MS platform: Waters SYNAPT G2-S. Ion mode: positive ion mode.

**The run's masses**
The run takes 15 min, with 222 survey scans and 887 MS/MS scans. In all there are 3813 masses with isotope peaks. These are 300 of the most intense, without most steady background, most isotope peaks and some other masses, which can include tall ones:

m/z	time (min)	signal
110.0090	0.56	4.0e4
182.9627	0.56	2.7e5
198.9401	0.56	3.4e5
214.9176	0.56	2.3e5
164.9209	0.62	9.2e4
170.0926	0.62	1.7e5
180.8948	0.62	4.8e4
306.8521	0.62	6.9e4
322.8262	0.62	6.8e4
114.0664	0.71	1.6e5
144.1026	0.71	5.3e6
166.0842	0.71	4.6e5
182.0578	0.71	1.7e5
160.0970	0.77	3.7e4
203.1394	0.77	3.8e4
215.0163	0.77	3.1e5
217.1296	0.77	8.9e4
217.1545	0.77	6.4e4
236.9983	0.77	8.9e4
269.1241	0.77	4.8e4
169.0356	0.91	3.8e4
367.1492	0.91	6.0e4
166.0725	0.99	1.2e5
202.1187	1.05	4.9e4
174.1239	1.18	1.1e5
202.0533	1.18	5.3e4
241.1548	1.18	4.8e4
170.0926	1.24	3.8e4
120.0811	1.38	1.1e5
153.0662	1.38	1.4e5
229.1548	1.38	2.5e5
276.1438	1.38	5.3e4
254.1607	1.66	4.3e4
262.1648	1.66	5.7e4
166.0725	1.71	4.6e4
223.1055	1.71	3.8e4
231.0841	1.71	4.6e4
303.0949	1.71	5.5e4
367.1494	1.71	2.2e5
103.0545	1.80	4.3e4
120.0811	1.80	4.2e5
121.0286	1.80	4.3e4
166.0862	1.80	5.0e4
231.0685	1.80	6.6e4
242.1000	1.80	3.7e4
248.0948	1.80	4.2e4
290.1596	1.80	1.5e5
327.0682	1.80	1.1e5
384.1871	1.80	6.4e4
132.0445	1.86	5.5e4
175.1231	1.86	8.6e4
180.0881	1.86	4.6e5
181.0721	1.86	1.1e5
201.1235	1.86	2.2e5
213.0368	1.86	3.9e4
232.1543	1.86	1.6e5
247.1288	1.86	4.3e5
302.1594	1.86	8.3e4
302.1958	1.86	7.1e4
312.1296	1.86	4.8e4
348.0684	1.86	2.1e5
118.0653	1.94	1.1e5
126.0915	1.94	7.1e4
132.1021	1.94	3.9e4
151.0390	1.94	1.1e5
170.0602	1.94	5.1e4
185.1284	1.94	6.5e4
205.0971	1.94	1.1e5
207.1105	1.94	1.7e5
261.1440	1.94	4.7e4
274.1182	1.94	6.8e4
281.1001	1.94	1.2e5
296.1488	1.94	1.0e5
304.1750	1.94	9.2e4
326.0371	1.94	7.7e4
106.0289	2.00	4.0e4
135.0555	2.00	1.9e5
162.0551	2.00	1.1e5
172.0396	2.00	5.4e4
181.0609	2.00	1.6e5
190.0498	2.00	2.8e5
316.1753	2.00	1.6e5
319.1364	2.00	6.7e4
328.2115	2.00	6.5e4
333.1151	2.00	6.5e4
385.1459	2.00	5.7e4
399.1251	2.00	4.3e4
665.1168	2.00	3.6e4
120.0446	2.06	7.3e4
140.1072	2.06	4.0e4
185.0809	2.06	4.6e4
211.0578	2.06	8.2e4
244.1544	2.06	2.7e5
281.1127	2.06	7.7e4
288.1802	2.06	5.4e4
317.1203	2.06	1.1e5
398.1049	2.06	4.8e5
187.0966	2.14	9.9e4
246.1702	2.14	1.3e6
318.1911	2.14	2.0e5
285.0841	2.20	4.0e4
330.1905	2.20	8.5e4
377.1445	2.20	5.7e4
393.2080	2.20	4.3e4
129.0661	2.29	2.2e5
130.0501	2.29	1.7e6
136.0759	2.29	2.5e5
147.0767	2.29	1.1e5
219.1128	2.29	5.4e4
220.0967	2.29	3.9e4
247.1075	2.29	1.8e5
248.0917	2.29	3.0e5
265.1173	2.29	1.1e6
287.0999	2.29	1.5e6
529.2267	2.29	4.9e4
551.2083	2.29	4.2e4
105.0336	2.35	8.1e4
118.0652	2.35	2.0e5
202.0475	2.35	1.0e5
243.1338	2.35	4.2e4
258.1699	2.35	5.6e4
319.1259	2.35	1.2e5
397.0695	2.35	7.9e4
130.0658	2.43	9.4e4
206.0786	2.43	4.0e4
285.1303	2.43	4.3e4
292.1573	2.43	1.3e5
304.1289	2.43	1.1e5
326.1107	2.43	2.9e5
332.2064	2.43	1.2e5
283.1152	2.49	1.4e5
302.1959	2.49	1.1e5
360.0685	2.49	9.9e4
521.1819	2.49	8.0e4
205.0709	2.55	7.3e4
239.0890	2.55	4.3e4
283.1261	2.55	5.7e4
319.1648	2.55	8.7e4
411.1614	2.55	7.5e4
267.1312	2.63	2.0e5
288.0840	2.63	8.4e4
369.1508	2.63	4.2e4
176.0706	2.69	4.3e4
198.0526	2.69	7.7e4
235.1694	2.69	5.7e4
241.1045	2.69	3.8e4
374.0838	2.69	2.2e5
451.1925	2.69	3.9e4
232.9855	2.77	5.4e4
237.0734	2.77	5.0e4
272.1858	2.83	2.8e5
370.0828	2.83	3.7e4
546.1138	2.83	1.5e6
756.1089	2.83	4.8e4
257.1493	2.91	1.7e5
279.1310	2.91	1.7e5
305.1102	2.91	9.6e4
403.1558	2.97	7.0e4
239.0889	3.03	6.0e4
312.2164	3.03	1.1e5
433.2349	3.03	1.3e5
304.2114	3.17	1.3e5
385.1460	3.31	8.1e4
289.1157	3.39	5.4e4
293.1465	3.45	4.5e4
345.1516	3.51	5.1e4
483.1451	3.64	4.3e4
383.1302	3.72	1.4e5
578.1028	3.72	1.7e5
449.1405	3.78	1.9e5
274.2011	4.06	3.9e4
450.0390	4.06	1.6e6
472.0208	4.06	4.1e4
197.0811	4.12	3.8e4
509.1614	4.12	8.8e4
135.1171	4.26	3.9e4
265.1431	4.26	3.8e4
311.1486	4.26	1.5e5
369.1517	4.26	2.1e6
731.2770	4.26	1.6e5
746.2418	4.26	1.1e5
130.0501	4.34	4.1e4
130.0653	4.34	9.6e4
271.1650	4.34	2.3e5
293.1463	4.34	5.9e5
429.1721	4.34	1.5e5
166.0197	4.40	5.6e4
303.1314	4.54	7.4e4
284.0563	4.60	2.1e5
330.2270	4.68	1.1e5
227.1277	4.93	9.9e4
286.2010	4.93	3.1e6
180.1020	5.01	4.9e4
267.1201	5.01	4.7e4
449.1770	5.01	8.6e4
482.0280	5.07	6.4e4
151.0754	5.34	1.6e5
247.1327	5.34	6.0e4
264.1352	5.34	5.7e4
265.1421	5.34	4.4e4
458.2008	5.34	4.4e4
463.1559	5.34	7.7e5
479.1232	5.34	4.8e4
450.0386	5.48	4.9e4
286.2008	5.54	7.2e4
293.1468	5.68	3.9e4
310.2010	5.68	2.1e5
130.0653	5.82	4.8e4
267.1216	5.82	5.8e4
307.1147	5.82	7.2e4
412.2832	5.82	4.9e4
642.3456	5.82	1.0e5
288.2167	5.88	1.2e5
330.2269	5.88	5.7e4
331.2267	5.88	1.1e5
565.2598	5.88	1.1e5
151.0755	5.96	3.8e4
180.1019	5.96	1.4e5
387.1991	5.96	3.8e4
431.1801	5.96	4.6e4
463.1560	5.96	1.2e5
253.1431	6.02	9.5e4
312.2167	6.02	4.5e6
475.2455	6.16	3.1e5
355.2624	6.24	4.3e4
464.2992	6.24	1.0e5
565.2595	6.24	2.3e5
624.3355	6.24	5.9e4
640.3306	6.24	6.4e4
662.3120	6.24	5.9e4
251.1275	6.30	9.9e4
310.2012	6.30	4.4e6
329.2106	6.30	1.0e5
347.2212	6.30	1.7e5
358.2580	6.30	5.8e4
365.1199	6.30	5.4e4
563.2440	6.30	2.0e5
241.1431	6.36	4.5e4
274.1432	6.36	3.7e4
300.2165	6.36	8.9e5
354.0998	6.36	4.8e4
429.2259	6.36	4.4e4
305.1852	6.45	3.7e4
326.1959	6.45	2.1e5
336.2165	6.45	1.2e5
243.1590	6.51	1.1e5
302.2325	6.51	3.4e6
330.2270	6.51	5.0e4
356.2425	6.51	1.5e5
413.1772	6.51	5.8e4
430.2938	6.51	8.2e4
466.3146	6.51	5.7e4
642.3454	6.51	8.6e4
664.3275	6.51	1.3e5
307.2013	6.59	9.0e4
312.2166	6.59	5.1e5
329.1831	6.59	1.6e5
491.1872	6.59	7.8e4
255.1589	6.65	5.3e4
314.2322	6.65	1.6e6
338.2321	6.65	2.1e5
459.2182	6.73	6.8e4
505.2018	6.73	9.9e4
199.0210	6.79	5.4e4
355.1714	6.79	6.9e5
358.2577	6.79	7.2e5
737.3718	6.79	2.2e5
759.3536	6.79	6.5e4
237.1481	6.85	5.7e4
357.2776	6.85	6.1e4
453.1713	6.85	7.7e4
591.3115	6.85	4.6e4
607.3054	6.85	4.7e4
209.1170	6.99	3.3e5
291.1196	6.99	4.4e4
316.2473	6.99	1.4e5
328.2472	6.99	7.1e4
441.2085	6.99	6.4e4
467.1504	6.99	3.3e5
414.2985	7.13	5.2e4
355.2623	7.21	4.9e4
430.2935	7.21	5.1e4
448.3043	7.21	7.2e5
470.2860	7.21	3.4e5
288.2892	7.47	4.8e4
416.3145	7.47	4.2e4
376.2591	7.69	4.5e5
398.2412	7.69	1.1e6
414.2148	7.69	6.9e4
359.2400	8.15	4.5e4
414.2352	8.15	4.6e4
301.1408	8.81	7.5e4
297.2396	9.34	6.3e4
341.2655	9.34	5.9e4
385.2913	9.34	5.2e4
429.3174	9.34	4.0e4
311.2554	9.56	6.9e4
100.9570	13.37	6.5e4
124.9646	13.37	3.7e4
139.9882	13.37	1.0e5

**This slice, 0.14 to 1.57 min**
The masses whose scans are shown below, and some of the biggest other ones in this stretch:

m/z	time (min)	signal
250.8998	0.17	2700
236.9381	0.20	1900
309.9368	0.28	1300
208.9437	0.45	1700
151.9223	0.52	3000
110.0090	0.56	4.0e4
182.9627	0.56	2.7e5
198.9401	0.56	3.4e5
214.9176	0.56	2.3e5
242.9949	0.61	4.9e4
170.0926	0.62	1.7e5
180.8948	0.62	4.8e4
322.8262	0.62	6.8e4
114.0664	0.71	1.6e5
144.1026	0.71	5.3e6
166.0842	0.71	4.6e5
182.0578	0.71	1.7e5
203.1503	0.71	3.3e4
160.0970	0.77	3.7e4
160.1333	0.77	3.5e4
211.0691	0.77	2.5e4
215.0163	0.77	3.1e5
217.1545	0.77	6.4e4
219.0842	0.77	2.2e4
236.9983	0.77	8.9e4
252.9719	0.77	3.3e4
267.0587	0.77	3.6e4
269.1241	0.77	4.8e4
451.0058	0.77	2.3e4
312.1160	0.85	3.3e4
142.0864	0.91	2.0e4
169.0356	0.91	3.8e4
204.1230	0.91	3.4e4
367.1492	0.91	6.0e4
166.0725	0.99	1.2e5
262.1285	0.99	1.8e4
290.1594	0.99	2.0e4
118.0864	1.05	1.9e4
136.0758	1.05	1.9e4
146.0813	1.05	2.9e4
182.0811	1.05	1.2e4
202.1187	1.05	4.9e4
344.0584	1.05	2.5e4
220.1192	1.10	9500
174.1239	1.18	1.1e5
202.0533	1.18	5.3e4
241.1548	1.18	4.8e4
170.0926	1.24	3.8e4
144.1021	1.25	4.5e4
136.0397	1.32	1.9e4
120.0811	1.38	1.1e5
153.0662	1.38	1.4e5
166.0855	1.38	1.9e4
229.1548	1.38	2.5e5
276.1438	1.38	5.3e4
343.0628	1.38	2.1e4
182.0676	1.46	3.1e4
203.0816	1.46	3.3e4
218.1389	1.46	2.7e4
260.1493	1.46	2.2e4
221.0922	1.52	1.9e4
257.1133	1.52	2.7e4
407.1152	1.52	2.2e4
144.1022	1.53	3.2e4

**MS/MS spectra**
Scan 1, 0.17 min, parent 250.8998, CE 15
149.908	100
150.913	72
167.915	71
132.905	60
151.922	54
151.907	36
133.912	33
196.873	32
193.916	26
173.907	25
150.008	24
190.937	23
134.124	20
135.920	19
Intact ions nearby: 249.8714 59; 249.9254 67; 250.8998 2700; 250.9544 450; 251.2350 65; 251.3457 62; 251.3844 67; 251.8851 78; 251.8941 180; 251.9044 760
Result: Likely inorganic or metal-containing ion. This scan alone may not settle the call. Estimated probability 0.78.

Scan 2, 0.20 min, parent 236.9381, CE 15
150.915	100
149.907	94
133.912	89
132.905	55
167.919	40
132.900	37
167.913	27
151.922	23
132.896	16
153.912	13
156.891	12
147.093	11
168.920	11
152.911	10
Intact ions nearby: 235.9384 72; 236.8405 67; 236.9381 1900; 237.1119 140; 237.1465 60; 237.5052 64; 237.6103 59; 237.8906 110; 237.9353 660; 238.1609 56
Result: Likely inorganic or metal-containing ion. This scan alone may not settle the call. Estimated probability 0.78.

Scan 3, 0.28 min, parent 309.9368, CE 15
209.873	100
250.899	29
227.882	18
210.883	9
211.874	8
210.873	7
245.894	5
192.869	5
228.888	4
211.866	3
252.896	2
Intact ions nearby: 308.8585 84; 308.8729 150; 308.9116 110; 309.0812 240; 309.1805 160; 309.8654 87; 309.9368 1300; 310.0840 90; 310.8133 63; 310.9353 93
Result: Likely inorganic or metal-containing ion. Estimated probability 0.80.

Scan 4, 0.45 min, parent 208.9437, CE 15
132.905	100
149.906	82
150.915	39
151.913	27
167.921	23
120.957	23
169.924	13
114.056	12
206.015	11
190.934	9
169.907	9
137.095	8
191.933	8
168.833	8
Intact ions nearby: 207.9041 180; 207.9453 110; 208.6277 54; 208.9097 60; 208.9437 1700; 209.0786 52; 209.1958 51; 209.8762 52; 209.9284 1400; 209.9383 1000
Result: Likely inorganic or metal-containing ion. Estimated probability 0.80.

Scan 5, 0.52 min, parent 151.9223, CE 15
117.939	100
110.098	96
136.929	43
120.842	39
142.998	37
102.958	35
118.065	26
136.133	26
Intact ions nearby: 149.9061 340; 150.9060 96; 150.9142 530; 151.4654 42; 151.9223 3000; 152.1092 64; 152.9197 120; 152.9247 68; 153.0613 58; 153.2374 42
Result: Likely inorganic or metal-containing ion. This scan alone may not settle the call. Estimated probability 0.71.

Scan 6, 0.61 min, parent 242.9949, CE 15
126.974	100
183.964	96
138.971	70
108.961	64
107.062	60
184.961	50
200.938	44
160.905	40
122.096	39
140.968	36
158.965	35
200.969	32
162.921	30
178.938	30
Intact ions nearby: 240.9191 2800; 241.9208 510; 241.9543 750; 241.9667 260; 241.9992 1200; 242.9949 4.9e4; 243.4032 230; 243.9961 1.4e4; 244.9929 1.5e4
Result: Likely inorganic or metal-containing ion. This scan alone may not settle the call. Estimated probability 0.78.

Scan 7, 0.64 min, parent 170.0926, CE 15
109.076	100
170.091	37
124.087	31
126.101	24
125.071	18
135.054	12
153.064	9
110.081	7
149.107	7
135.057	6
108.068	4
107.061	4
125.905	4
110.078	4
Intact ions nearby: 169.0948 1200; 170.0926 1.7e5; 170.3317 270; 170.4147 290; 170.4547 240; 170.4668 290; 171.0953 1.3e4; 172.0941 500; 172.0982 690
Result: C7H12N3O2+; most likely C7H11N3O2 as [M+H]+. No structure assigned. Estimated probability 0.95. Likely class: Carboxylic acids and derivatives.
Structure candidates for C7H11N3O2 [M+H]+, most likely first: 1-Methyl-L-histidine, Cn1cnc(CC(N)C(=O)O)c1 (0.24); 3-methylhistidine, Cn1cncc1CC(N)C(=O)O (0.11); other (0.65)
Assigned peaks: 107.061: C6H7N2+; 109.076: C6H9N2+; 124.087: C6H10N3+; 125.071: C6H9N2O+; 126.101: C6H12N3+; 135.054: C7H7N2O+; 170.091: C7H12N3O2+ (precursor)

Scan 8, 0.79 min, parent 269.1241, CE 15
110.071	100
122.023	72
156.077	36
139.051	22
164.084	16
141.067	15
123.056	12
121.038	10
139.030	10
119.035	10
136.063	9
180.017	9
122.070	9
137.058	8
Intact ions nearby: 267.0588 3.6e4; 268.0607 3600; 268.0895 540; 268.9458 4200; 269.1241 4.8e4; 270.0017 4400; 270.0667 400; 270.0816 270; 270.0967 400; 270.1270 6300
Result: C11H17N4O4+; most likely C11H16N4O4 as [M+H]+. No structure assigned. This scan alone may not settle the call. Estimated probability 0.87.
Structure candidates for C11H16N4O4 [M+H]+, most likely first: N-Acetyl-L-carnosine, CC(=O)NCCC(=O)NC(Cc1cnc[nH]1)C(=O)O (0.31); Histidylhydroxyproline, NC(Cc1c[nH]cn1)C(=O)N1CC(O)CC1C(=O)O (0.05); Hydroxyprolyl-Histidine, O=C(O)C(Cc1cnc[nH]1)NC(=O)C1CC(O)CN1 (0.03); other (0.61)
Assigned peaks: 110.071: C5H8N3+; 122.023: C6H4NO2+; 123.056: C6H7N2O+; 139.051: C6H7N2O2+; 141.067: C6H9N2O2+; 156.077: C6H10N3O2+

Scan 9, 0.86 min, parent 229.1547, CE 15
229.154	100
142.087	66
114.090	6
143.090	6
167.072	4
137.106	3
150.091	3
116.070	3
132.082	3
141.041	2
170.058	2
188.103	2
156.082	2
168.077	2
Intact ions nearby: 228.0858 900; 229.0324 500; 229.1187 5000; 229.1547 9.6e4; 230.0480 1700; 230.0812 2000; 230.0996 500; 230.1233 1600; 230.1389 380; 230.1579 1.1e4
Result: Tentatively Tmap, CC(C(=O)N1CCCC1C(=O)[O-])[N+](C)(C)C (C11H21N2O3, [M]+). This scan alone may not settle the call. Estimated probability 0.63.
Structure candidates for C11H20N2O3 [M]+, most likely first: Tmap, CC(C(=O)N1CCCC1C(=O)[O-])[N+](C)(C)C (0.63); other (0.37)
Assigned peaks: 114.090: C6H12NO+; 116.070: C5H10NO2+; 132.082: C9H10N+; 142.087: C7H12NO2+; 150.091: C9H12NO+; 229.154: C11H21N2O3+ (precursor)

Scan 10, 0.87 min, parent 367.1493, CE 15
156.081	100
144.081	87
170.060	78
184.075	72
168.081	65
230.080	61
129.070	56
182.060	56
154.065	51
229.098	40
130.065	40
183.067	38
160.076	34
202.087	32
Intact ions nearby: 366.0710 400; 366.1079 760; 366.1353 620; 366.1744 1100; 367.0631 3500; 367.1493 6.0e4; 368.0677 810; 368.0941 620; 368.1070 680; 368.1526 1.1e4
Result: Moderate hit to 1-beta-D-Glucopyranosyl-L-tryptophan, NC(Cc1cn(C2OC(CO)C(O)C(O)C2O)c2ccccc12)C(=O)O; C17H22N2O7 as [M+H]+. The formula is firmer than the structure. (Nucleosides, nucleotides, and analogues > Nucleoside and nucleotide analogues).
Assigned peaks: 129.070: C10H9+; 130.065: C9H8N+; 144.081: C10H10N+; 156.081: C11H10N+; 160.076: C10H10NO+; 168.081: C12H10N+; 170.060: C11H8NO+; 182.060: C12H8NO+; 184.075: C12H10NO+; 202.087: C12H12NO2+; 229.098: C13H13N2O2+; 230.080: C13H12NO3+

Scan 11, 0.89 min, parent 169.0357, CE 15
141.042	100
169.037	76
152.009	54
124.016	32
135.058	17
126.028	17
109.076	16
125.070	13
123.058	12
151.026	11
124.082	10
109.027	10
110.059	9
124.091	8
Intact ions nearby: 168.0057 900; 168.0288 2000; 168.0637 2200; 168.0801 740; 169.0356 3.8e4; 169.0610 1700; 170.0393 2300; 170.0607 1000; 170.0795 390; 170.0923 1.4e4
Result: Tentatively Uric acid, O=c1[nH]c(=O)c2[nH]c(O)nc2[nH]1 (C5H4N4O3, [M+H]+). Estimated probability 0.61.
Structure candidates for C5H4N4O3 [M+H]+, most likely first: Uric acid, O=c1[nH]c(=O)c2[nH]c(O)nc2[nH]1 (0.61); other (0.39)
Assigned peaks: 124.016: C4H2N3O2+; 141.042: C4H5N4O2+; 151.026: C5H3N4O2+; 169.037: C5H5N4O3+ (precursor)

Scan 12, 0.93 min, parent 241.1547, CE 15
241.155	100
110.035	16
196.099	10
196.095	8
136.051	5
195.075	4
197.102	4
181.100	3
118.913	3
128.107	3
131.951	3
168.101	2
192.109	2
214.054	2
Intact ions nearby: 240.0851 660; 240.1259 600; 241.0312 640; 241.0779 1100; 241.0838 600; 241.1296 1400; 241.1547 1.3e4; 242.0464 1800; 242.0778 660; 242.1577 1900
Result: Tentative composition C12H21N2O3+. This scan alone may not settle the call.

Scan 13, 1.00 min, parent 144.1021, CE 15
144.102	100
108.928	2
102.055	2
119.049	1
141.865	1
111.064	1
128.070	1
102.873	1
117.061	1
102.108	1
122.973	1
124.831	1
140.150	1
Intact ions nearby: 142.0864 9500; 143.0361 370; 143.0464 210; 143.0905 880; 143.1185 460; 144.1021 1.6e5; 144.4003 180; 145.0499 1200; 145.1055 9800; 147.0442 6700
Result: Tentative composition C7H14NO2+.

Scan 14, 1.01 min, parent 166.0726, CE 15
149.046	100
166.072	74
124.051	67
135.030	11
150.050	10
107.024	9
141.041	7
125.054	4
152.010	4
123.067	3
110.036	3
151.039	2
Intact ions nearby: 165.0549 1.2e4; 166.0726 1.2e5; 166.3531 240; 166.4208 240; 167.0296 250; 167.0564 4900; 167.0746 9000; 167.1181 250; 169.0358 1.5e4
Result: C6H8N5O+; most likely C6H7N5O as [M+H]+. No structure assigned. Estimated probability 0.98. Likely class: Imidazopyrimidines.
Structure candidates for C6H7N5O [M+H]+, most likely first: 1-Methylguanine, Cn1c(N)nc2nc[nH]c2c1=O (0.28); 7-MeG, Cn1cnc2nc(N)nc(O)c21 (0.06); 2-amino-9-methanidyl-1,9-dihydropurin-9-ium-6-one, [CH2-][NH+]1C=Nc2c1nc(N)[nH]c2=O (0.05); other (0.61)
Assigned peaks: 107.024: C5H3N2O+; 124.051: C5H6N3O+; 135.030: C5H3N4O+; 149.046: C6H5N4O+; 166.072: C6H8N5O+ (precursor)

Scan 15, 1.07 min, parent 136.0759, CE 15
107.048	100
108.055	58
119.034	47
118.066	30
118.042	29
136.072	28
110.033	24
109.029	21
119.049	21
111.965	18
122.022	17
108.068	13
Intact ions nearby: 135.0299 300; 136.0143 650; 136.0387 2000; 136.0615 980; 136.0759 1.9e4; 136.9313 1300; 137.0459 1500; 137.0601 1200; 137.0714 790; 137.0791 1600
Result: Ion formula C8H10NO+; adduct and structure open. This scan alone may not settle the call.

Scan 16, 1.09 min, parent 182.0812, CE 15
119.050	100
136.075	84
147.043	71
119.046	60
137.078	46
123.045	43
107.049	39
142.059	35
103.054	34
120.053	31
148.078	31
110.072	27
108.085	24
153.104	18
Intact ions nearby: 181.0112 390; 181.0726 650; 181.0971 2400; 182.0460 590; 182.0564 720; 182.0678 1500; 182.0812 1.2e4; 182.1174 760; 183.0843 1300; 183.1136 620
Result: Ion formula C9H12NO3+; adduct and structure open. Estimated probability 0.99.
Structure candidates for C9H11NO3 [M+H]+, most likely first: Tyrosine, NC(Cc1ccc(O)cc1)C(=O)O (0.25); 1,2,3,4-tetrahydroisoquinoline-4,5,8-triol, Oc1ccc(O)c2c1CNCC2O (0.06); 1,2,3,4-tetrahydroisoquinoline-4,7,8-triol, Oc1ccc2c(c1O)CNCC2O (0.04); other (0.65)
Assigned peaks: 103.054: C8H7+; 107.049: C7H7O+; 119.050: C8H7O+; 123.045: C7H7O2+; 136.075: C8H10NO+; 147.043: C9H7O2+

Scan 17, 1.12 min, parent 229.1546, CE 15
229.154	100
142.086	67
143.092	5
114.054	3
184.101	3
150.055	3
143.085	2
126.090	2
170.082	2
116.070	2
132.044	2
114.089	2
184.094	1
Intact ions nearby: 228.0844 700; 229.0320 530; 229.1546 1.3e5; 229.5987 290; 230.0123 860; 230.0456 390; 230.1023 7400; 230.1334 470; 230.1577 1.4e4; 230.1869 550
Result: Tentatively Tmap, CC(C(=O)N1CCCC1C(=O)[O-])[N+](C)(C)C (C11H20N2O3, [M+H]+). Estimated probability 0.70.
Structure candidates for C11H20N2O3 [M+H]+, most likely first: Tmap, CC(C(=O)N1CCCC1C(=O)[O-])[N+](C)(C)C (0.70); other (0.30)
Assigned peaks: 114.054: C5H8NO2+; 142.086: C7H12NO2+; 229.154: C11H21N2O3+ (precursor)

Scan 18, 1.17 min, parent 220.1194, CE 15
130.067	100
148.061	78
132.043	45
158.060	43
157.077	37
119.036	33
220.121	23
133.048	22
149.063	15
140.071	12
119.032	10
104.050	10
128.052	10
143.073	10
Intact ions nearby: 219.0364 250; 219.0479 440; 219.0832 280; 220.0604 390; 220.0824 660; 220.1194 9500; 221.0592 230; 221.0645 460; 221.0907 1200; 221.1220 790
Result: Ion formula C10H14N5O+; adduct and structure open. This scan alone may not settle the call.

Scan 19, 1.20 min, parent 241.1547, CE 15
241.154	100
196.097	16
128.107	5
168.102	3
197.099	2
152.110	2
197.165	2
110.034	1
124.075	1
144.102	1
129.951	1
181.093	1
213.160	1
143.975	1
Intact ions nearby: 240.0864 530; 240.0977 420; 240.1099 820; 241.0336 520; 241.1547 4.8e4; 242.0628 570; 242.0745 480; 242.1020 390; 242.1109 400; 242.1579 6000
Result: Tentative composition C12H21N2O3+. Estimated probability 0.60.
Assigned peaks: 124.075: C7H10NO+; 128.107: C7H14NO+; 144.102: C7H14NO2+; 168.102: C9H14NO2+; 196.097: C10H14NO3+; 197.165: C11H21N2O+; 213.160: C11H21N2O2+; 241.154: C12H21N2O3+ (precursor)

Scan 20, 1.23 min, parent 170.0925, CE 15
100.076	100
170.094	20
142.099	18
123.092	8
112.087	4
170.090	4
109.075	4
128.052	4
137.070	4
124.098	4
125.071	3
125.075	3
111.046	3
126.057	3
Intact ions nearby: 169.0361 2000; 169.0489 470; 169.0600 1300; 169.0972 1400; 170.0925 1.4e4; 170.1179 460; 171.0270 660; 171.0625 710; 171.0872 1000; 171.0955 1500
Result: C7H12N3O2+; most likely C7H11N3O2 as [M+H]+. No structure assigned. Estimated probability 0.93.
Structure candidates for C7H11N3O2 [M+H]+, most likely first: COC1CC2C(=O)N=C(N)N2C1 (0.46); other (0.54)
Assigned peaks: 100.076: C5H10NO+; 109.075: C6H9N2+; 112.087: C5H10N3+; 170.094: C7H12N3O2+ (precursor)

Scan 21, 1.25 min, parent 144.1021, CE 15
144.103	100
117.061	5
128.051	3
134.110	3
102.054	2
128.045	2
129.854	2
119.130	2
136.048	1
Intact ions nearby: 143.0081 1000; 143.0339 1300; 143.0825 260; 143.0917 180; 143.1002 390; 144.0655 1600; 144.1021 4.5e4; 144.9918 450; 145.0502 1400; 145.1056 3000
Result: Tentative composition C7H14NO2+.

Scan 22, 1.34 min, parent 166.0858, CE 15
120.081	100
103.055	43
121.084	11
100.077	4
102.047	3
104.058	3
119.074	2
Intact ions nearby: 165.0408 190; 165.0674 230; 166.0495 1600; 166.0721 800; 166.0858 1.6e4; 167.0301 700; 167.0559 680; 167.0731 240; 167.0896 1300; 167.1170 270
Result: C9H11NO2, seen as [M+H]+; assigned to Phenylalanine, NC(Cc1ccccc1)C(=O)O. Estimated probability 0.92.
Structure candidates for C9H11NO2 [M+H]+, most likely first: Phenylalanine, NC(Cc1ccccc1)C(=O)O (0.92); other (0.08)
Assigned peaks: 100.077: C5H10NO+; 103.055: C8H7+; 120.081: C8H10N+ phenylalanine immonium

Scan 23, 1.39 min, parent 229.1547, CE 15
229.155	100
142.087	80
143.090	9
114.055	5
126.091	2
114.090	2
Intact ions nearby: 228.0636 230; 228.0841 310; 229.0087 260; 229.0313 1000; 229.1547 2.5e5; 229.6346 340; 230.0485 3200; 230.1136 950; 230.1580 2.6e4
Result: Tentatively Tmap, CC(C(=O)N1CCCC1C(=O)[O-])[N+](C)(C)C (C11H21N2O3, [M]+). Estimated probability 0.68.
Structure candidates, most likely first: Tmap, CC(C(=O)N1CCCC1C(=O)[O-])[N+](C)(C)C as [M]+ (0.68); C[N+](C)(C)CCC(=O)N1CCCC1C(=O)O as [M]+ (in silico) (0.03); other (0.29)
Assigned peaks: 114.055: C5H8NO2+; 142.087: C7H12NO2+; 229.155: C11H21N2O3+ (precursor)

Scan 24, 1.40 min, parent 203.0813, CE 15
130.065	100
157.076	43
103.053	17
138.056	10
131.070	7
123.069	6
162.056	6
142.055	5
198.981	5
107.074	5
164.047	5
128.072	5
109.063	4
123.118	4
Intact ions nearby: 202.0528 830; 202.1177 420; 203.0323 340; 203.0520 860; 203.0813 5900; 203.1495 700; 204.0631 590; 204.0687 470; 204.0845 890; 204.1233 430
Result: C11H11N2O2+; most likely C11H10N2O2 as [M+H]+. No structure assigned. Estimated probability 0.85.
Structure candidates for C11H10N2O2 [M+H]+, most likely first: Imino-tryptophan, N=C(Cc1c[nH]c2ccccc12)C(=O)O (0.09); 2-(1H-1,4-benzodiazepin-3-yl)acetic acid, O=C(O)CC1=CNc2ccccc2C=N1 (0.03); other (0.88)
Assigned peaks: 103.053: C8H7+; 130.065: C9H8N+; 138.056: C7H8NO2+; 157.076: C10H9N2+; 162.056: C9H8NO2+

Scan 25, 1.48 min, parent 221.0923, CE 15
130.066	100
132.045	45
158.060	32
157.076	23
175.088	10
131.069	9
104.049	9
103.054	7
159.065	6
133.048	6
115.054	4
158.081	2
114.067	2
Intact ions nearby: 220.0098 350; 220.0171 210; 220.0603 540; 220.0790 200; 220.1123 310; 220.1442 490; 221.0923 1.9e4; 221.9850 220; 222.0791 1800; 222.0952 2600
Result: C11H13N2O3+; most likely C11H12N2O3 as [M+H]+. No structure assigned. Estimated probability 0.98. Likely class: Indoles and derivatives.
Structure candidates for C11H12N2O3 [M+H]+, most likely first: Oxindolylalanine, NC(CC1C(=O)Nc2ccccc21)C(=O)O (0.39); 2-amino-3-(3-hydroxyindol-3-yl)propanoic acid, NC(CC1(O)C=Nc2ccccc21)C(=O)O (0.05); 2-(3-amino-2-oxo-3,4-dihydro-1H-quinolin-4-yl)acetic acid, NC1C(=O)Nc2ccccc2C1CC(=O)O (0.04); NC1CC2(O)C(O)c3ccccc3N2C1=O (in silico) (0.03); other (0.49)
Assigned peaks: 103.054: C8H7+; 104.049: C7H6N+; 115.054: C9H7+; 130.066: C9H8N+; 132.045: C8H6NO+; 157.076: C10H9N2+; 158.060: C10H8NO+; 175.088: C10H11N2O+

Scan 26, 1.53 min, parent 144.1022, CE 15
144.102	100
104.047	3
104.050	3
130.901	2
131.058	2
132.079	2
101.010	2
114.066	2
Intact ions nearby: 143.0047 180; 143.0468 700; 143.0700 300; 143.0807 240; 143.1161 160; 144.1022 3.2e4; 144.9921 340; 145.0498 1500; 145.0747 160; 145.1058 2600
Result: Tentative composition C7H14NO2+.

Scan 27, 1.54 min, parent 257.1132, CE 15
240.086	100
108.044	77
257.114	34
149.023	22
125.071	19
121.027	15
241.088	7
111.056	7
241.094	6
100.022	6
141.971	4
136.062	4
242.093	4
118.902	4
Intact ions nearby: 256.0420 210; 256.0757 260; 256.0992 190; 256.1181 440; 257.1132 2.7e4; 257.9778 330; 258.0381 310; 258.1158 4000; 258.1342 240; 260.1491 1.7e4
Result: Tentative composition C11H17N2O5+. Estimated probability 0.65.
Structure candidates for C11H16N2O5 [M+H]+, most likely first: 1-(beta-Ribofuranosyl)-1,4-dihydronicotinamide, NC(=O)C1=CN(C2OC(CO)C(O)C2O)C=CC1 (0.47); other (0.53)
Assigned peaks: 108.044: C6H6NO+; 111.056: C5H7N2O+; 121.027: C7H5O2+; 125.071: C6H9N2O+; 149.023: C8H5O3+; 240.086: C11H14NO5+; 257.114: C11H17N2O5+ (precursor)

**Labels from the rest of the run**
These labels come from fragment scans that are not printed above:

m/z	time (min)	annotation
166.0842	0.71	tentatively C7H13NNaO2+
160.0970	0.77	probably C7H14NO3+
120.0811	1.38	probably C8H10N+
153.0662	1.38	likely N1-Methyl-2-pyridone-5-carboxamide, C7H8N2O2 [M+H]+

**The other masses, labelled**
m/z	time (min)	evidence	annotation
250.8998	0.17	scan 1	probably an inorganic or metal-containing ion
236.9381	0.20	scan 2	probably an inorganic or metal-containing ion
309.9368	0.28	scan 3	probably an inorganic or metal-containing ion
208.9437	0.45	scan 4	probably an inorganic or metal-containing ion
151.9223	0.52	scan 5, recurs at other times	probably an inorganic or metal-containing ion (perhaps background, or a peak's tail)
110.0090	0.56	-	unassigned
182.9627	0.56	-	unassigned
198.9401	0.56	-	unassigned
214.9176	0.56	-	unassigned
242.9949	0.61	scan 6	probably an inorganic or metal-containing ion
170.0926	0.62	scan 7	probably C7H11N3O2 [M+H]+
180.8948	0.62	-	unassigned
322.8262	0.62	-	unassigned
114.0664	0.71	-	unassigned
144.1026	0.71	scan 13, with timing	probably [M+H]+ of the molecule that gives 166.0842 (tentatively C7H13NO2)
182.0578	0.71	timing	probably [M+K]+ of the molecule that gives 166.0842 (tentatively C7H13NO2)
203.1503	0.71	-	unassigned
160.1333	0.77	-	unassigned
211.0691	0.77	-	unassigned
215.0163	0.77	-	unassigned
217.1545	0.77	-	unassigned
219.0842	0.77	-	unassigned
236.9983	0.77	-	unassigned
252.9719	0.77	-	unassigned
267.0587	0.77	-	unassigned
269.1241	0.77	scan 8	probably C11H16N4O4 [M+H]+
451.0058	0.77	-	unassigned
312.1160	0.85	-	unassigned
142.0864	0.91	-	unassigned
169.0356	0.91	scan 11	tentatively Uric acid, C5H4N4O3 [M+H]+
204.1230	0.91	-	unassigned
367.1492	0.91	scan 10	tentatively 1-beta-D-Glucopyranosyl-L-tryptophan or an isomer, C17H22N2O7 [M+H]+
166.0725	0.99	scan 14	probably C6H7N5O [M+H]+
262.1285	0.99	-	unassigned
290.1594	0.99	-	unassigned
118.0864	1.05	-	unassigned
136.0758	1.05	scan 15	probably C8H10NO+
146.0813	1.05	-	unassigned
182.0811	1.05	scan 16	C9H12NO3+
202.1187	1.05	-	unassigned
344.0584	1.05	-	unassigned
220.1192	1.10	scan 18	probably C10H14N5O+
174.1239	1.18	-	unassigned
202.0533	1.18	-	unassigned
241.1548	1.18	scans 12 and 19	tentatively C12H21N2O3+
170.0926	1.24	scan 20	probably C7H11N3O2 [M+H]+
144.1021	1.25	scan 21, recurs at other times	tentatively C7H14NO2+ (perhaps background, or a peak's tail)
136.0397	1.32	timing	probably [M+H-NH3]+ of the molecule that gives 153.0662 (likely N1-Methyl-2-pyridone-5-carboxamide)
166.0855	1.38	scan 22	Phenylalanine, C9H11NO2 [M+H]+
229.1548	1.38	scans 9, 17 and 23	tentatively Tmap, C11H21N2O3 [M]+
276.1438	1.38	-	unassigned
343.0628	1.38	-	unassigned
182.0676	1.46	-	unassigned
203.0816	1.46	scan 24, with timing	probably [M+H-H2O]+ of the molecule that gives 221.0922 (C11H12N2O3)
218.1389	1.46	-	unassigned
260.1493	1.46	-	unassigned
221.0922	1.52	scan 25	probably C11H12N2O3 [M+H]+
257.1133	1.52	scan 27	tentatively C11H17N2O5+
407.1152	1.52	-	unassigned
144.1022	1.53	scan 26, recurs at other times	tentatively C7H14NO2+ (perhaps background, or a peak's tail)

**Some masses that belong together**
- At 0.71 min, 3 masses probably come from one molecule, C7H13NO2: 166.0842 [M+Na]+, 144.1026 [M+H]+ and 182.0578 [M+K]+.
- At 1.38 min, 2 masses probably come from one molecule, likely N1-Methyl-2-pyridone-5-carboxamide (C7H8N2O2): 153.0662 [M+H]+ and 136.0397 [M+H-NH3]+.
- At 1.52 min, 2 masses probably come from one molecule, C11H12N2O3: 221.0922 [M+H]+ and 203.0816 [M+H-H2O]+.